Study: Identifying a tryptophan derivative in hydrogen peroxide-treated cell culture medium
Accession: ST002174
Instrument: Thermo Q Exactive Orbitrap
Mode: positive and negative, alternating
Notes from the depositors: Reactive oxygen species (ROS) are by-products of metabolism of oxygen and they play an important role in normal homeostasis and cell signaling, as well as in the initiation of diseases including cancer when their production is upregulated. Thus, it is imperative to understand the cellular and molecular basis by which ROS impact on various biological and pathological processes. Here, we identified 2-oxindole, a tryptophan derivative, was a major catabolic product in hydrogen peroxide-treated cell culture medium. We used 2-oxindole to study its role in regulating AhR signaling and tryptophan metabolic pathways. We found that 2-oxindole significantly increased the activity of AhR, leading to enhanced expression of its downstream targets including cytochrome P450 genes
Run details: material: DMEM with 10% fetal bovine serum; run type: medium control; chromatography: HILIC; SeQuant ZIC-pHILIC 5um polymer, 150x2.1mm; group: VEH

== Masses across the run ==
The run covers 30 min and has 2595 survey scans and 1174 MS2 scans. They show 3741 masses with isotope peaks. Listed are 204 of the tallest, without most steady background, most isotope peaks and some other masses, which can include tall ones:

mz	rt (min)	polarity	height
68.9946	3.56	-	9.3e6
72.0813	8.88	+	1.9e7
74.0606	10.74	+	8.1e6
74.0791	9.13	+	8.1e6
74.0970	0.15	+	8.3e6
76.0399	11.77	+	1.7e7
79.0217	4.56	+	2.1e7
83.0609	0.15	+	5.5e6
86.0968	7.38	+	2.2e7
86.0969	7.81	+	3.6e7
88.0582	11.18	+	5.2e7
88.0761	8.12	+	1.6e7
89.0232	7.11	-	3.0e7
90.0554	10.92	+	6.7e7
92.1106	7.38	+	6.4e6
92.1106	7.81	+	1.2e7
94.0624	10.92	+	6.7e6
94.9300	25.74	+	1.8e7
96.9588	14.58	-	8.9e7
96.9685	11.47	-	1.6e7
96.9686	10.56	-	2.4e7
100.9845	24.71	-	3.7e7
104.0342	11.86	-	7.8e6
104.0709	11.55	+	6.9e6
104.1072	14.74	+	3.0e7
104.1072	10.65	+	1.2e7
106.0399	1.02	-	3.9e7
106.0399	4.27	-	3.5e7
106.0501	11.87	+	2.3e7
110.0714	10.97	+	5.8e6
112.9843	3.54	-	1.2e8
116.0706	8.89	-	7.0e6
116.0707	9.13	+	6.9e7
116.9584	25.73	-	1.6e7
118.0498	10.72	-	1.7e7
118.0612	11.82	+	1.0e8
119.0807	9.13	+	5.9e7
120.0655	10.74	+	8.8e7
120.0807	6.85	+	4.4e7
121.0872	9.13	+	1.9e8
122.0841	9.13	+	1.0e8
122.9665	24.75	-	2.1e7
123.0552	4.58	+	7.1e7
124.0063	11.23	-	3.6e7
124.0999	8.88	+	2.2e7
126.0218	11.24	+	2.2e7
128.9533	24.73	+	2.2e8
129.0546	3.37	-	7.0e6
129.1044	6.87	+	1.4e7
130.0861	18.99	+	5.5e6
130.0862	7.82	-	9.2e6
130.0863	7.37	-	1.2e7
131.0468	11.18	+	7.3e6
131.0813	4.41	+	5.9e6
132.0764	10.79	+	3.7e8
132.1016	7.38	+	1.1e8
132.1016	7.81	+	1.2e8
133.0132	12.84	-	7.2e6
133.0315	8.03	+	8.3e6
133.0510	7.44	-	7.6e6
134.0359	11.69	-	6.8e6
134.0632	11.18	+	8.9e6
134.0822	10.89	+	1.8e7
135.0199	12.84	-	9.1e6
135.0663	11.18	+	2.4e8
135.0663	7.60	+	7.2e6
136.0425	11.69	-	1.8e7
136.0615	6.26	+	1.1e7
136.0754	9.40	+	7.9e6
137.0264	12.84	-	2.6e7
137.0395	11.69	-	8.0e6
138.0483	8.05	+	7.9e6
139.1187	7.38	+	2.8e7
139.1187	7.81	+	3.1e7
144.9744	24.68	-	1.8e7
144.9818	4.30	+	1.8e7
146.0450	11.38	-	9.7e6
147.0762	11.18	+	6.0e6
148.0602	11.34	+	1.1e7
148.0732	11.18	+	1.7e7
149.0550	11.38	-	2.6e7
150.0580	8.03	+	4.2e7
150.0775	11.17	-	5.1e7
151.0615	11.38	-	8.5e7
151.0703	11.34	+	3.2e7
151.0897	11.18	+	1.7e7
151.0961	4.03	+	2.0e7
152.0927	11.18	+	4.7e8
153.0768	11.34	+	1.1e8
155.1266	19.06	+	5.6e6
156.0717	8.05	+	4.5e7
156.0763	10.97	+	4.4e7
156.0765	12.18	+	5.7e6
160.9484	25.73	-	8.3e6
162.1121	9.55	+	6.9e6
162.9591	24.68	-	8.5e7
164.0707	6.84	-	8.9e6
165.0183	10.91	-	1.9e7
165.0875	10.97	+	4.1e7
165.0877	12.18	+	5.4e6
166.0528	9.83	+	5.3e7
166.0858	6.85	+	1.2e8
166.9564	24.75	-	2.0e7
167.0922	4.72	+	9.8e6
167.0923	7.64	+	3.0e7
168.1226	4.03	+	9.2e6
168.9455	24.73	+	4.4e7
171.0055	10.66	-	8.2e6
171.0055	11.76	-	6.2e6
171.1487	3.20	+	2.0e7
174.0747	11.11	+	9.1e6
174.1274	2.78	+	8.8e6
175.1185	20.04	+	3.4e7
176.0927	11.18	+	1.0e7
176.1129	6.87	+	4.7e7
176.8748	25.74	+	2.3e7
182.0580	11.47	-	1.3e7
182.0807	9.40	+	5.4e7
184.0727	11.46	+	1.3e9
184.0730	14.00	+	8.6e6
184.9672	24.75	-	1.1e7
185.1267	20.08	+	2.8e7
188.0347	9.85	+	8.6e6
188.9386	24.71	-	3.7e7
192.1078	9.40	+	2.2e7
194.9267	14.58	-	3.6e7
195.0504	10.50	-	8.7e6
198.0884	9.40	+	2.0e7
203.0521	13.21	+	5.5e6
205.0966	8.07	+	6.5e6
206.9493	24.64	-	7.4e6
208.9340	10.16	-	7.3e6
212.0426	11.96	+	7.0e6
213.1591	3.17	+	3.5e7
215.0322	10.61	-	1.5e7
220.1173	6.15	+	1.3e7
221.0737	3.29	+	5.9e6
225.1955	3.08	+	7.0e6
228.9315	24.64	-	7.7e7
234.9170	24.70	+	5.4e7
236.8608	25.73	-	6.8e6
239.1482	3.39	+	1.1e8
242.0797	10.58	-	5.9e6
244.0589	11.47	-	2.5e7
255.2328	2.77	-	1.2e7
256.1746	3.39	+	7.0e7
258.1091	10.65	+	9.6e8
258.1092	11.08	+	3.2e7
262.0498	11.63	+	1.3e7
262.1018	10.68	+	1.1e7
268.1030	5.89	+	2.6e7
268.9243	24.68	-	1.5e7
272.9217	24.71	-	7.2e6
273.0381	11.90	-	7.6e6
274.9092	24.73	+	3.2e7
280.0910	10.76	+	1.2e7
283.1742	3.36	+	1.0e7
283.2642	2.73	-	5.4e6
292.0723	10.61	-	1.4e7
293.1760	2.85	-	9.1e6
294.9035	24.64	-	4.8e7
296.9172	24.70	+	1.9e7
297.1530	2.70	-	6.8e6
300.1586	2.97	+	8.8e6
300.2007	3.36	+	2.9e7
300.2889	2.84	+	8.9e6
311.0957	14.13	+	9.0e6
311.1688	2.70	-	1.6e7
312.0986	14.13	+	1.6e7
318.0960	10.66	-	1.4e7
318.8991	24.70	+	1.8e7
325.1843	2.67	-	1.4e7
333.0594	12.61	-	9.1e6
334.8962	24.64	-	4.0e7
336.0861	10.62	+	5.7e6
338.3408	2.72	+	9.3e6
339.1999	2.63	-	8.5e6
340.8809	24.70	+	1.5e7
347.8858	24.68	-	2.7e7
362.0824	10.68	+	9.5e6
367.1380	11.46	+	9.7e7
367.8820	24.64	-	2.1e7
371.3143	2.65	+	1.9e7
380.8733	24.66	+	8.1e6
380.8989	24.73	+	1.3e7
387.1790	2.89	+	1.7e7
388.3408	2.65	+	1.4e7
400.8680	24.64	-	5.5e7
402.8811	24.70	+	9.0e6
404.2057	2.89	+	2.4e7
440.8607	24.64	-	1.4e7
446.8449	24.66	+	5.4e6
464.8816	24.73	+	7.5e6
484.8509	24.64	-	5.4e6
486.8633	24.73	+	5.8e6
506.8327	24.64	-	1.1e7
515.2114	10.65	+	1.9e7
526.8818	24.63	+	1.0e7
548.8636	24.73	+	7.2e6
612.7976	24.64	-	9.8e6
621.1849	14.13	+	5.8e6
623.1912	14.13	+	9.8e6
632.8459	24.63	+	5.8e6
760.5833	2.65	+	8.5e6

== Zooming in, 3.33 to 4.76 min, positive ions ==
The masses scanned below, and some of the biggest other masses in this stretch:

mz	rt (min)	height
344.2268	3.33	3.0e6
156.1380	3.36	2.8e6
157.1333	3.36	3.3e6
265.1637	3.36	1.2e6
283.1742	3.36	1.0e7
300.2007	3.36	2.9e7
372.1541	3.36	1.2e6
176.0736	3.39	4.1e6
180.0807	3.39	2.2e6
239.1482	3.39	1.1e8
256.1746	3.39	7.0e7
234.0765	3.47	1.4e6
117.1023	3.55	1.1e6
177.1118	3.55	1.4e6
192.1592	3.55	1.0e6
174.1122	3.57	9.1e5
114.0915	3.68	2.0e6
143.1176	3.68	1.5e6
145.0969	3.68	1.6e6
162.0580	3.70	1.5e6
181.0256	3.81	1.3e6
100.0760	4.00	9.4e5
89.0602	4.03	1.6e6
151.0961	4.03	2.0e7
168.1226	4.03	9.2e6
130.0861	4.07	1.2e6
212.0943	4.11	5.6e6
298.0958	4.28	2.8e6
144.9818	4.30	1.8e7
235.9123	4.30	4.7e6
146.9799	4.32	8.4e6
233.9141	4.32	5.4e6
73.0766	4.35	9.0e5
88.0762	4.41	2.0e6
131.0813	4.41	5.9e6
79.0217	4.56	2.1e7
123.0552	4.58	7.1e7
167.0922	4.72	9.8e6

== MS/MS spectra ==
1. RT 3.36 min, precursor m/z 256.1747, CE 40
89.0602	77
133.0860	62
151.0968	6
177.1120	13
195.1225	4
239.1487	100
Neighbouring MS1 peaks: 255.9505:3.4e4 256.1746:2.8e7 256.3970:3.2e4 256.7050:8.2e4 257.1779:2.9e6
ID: Composition C10H26NO6+; not identified further. Likely class: Organooxygen compounds.
Peak formulas, by exact mass:
  89.0602 = C4H9O2+
  133.0860 = C6H13O3+
  151.0968 = C6H15O4+
  177.1120 = C8H17O4+
  195.1225 = C8H19O5+ loss of C2H7NO

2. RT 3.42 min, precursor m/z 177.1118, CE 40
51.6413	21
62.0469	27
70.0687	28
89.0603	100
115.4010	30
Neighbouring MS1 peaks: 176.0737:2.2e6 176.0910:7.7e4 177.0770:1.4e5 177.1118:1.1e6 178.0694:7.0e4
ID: Composition C8H17O4+; not identified further. Some main peaks are unassigned, so the spectrum may be mixed.

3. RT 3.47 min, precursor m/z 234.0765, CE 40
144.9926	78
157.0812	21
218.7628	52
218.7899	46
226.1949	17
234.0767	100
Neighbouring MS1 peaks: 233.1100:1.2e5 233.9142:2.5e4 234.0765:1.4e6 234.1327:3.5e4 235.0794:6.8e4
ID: Tentative composition C7H17NNaO4S+. This scan alone may not settle the call.

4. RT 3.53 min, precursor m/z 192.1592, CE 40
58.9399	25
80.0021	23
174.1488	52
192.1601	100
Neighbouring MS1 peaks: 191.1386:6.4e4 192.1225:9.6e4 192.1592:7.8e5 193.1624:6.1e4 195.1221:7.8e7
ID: Ion C9H22NO3+, likely [M+H]+ of C9H21NO3; structure open.
Ranked candidates for C9H21NO3 [M+H]+:
  Triisopropanolamine, CC(O)CN(CC(C)O)CC(C)O, p=44%
  other, p=56%
Peak formulas, by exact mass:
  174.1488 = C9H20NO2+ loss of H2O
  192.1601 = C9H22NO3+ precursor

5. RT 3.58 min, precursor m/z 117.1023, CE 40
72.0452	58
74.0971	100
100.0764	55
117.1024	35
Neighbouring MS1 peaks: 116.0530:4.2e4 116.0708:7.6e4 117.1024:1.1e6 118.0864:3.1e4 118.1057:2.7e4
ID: [M+H]+ of C5H12N2O, probably 1,1-diethylurea, CCN(CC)C(N)=O. Likely class: Organic carbonic acids and derivatives.
Ranked candidates for C5H12N2O [M+H]+:
  1,1-diethylurea, CCN(CC)C(N)=O, p=75%
  other, p=25%
Peak formulas, by exact mass:
  72.0452 = C3H6NO+ loss of C2H7N
  74.0971 = C4H12N+ loss of HNCO
  100.0764 = C5H10NO+ loss of NH3
  117.1024 = C5H13N2O+ precursor

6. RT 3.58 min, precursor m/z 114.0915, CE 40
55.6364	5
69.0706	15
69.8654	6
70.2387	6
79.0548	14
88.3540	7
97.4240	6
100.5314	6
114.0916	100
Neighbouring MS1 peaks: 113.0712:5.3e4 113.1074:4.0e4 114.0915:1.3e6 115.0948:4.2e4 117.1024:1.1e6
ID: Composition C6H12NO+; not identified further.

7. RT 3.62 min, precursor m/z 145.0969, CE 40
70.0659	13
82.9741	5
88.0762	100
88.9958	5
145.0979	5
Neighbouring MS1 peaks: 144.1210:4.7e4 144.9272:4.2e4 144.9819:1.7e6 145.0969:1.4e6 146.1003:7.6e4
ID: Ion C6H13N2O2+, likely [M+H]+ of C6H12N2O2; structure open. The spectrum may be mixed.
Ranked candidates for C6H12N2O2 [M+H]+:
  2-amino-1-morpholin-4-ylethanone, NCC(=O)N1CCOCC1, p=33%
  other, p=67%
Peak formulas, by exact mass:
  70.0659 = C4H8N+ loss of C2H5NO2
  88.0762 = C4H10NO+ loss of C2H3NO
  145.0979 = C6H13N2O2+ precursor

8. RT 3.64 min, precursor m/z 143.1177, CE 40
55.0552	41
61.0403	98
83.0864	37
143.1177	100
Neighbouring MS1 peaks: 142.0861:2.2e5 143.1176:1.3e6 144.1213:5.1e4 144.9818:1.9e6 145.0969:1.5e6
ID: Ion C7H15N2O+, likely [M+H]+ of C7H14N2O; structure open.
Ranked candidates for C7H14N2O [M+H]+:
  cyclohexylurea, NC(=O)NC1CCCCC1, p=23%
  N-cyclohexyl-N-methylnitrous amide, CN(N=O)C1CCCCC1, p=5%
  N-(cyclohexylamino)formamide, O=CNNC1CCCCC1, p=3%
  other, p=69%
Peak formulas, by exact mass:
  55.0552 = C4H7+ loss of C3H8N2O
  83.0864 = C6H11+ loss of CH4N2O
  143.1177 = C7H15N2O+ precursor

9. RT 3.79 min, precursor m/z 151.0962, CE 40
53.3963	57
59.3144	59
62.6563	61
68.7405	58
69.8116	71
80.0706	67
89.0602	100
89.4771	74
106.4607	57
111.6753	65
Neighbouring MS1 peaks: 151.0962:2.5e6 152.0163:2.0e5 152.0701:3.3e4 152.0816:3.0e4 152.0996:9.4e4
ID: Composition C6H15O4+; not identified further. This scan alone may not settle the call. Some main peaks are unassigned, so the spectrum may be mixed.

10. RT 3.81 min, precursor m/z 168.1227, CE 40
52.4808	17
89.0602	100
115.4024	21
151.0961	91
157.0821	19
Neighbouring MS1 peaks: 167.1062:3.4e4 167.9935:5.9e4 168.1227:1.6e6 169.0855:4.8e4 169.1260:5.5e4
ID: Composition C6H18NO4+; not identified further. This scan alone may not settle the call.
Ranked candidates for C6H14O4 [M+NH4]+:
  Triethylene glycol, OCCOCCOCCO, p=19%
  other, p=81%
Peak formulas, by exact mass:
  89.0602 = C4H9O2+
  151.0961 = C6H15O4+ loss of NH3

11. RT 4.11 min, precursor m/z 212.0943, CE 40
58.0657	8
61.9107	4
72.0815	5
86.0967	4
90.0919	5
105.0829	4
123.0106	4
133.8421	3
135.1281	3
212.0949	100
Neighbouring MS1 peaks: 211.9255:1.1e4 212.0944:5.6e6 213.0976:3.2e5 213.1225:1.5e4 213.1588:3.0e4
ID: Tentative composition C7H18NO4S+. Likely class: Organic sulfonic acids and derivatives.
Ranked candidates for C7H17NO4S [M+H]+:
  C[N+](C)(CCO)CCCS(=O)(=O)[O-], p=32%
  other, p=68%
Peak formulas, by exact mass:
  58.0657 = C3H8N+
  72.0815 = C4H10N+
  86.0967 = C5H12N+
  90.0919 = C4H12NO+
  123.0106 = C3H7O3S+ loss of C4H11NO
  212.0949 = C7H18NO4S+ precursor

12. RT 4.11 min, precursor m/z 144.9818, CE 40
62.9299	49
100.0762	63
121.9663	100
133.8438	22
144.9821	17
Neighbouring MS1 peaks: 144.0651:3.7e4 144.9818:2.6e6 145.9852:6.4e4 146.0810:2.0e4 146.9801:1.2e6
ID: Likely inorganic or metal-containing ion.

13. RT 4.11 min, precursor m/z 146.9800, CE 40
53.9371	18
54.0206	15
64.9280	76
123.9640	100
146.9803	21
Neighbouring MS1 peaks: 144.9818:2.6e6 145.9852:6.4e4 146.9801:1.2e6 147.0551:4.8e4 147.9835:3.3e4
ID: Likely inorganic or metal-containing ion.

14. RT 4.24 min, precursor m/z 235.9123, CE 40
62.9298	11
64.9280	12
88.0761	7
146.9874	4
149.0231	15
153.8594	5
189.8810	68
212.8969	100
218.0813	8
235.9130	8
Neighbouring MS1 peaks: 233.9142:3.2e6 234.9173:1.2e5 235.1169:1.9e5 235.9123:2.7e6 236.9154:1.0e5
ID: Likely inorganic or metal-containing ion.

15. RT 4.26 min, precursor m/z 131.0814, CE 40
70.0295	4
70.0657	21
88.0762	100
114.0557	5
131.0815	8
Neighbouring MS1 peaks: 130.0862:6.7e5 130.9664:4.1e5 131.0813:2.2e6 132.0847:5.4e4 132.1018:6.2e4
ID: [M+H]+ of C5H10N2O2, probably morpholine-4-carboxamide, NC(=O)N1CCOCC1.
Ranked candidates for C5H10N2O2 [M+H]+:
  morpholine-4-carboxamide, NC(=O)N1CCOCC1, p=72%
  other, p=28%
Peak formulas, by exact mass:
  70.0295 = C3H4NO+ loss of C2H7NO
  70.0657 = C4H8N+ loss of CH3NO2
  88.0762 = C4H10NO+ loss of HNCO
  114.0557 = C5H8NO2+ loss of NH3
  131.0815 = C5H11N2O2+ precursor

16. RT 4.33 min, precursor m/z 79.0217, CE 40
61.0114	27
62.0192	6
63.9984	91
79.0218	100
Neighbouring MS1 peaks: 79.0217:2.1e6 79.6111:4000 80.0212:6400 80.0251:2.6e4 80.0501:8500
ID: Tentative composition C2H7OS+.
Ranked candidates for C2H6OS [M+H]+:
  Dimethyl sulfoxide, C[S+](C)[O-], p=41%
  2-Mercaptoethanol, OCCS, p=4%
  other, p=55%
Peak formulas, by exact mass:
  61.0114 = C2H5S+ loss of H2O
  79.0218 = C2H7OS+ precursor

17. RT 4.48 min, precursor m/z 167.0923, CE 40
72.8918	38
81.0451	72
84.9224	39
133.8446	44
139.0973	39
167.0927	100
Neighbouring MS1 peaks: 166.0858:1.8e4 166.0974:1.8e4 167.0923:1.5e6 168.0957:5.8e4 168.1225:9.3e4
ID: Composition C7H11N4O+; not identified further. This scan alone may not settle the call.

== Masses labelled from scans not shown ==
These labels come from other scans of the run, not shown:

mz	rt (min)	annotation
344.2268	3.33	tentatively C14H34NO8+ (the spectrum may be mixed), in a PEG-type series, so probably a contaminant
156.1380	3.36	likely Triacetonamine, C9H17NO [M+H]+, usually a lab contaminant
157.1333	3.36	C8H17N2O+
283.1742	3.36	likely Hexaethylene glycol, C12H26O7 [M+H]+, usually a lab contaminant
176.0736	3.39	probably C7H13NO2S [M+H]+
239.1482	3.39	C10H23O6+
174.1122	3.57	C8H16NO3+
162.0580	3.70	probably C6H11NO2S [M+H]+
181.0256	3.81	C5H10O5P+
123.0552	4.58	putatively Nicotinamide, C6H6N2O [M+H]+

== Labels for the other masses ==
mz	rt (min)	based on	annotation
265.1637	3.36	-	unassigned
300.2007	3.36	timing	probably [M+NH4]+ of the molecule that gives 283.1742 (likely Hexaethylene glycol), usually a lab contaminant
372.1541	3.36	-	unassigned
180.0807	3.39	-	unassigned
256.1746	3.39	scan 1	C10H26NO6+, in a PEG-type series, so probably a contaminant
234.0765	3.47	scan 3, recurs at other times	tentatively C7H17NNaO4S+ (perhaps background, or a peak's tail)
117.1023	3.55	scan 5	likely 1,1-diethylurea, C5H12N2O [M+H]+, usually a lab contaminant
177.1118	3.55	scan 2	probably C8H17O4+ (the spectrum may be mixed)
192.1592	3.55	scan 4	probably C9H21NO3 [M+H]+
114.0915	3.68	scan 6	probably C6H12NO+
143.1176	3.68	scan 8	probably C7H14N2O [M+H]+
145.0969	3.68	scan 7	probably C6H12N2O2 [M+H]+ (the spectrum may be mixed)
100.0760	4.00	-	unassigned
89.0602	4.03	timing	probably an in-source fragment of the molecule that gives 151.0961 (C6H15O4+)
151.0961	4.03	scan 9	probably C6H15O4+ (the spectrum may be mixed)
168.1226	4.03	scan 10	probably C6H18NO4+
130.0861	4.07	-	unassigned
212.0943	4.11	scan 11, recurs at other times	tentatively C7H18NO4S+ (perhaps background, or a peak's tail)
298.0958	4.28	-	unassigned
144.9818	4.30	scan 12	probably an inorganic or metal-containing ion
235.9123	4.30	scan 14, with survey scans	probably an isotope peak of 233.9141
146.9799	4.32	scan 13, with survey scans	probably an isotope peak of 144.9818
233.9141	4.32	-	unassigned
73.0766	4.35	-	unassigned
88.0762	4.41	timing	probably an in-source fragment of the molecule that gives 131.0813 (likely morpholine-4-carboxamide)
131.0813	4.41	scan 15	likely morpholine-4-carboxamide, C5H10N2O2 [M+H]+
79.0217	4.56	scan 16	tentatively C2H7OS+
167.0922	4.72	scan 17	probably C7H11N4O+

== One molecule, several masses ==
- At 3.36 min, 2 masses probably come from one molecule, likely Hexaethylene glycol (C12H26O7), usually a lab contaminant: 283.1742 [M+H]+ and 300.2007 [M+NH4]+.
- At 4.41 min, 2 masses probably come from one molecule, likely morpholine-4-carboxamide (C5H10N2O2): 131.0813 [M+H]+ and 88.0762 fragment.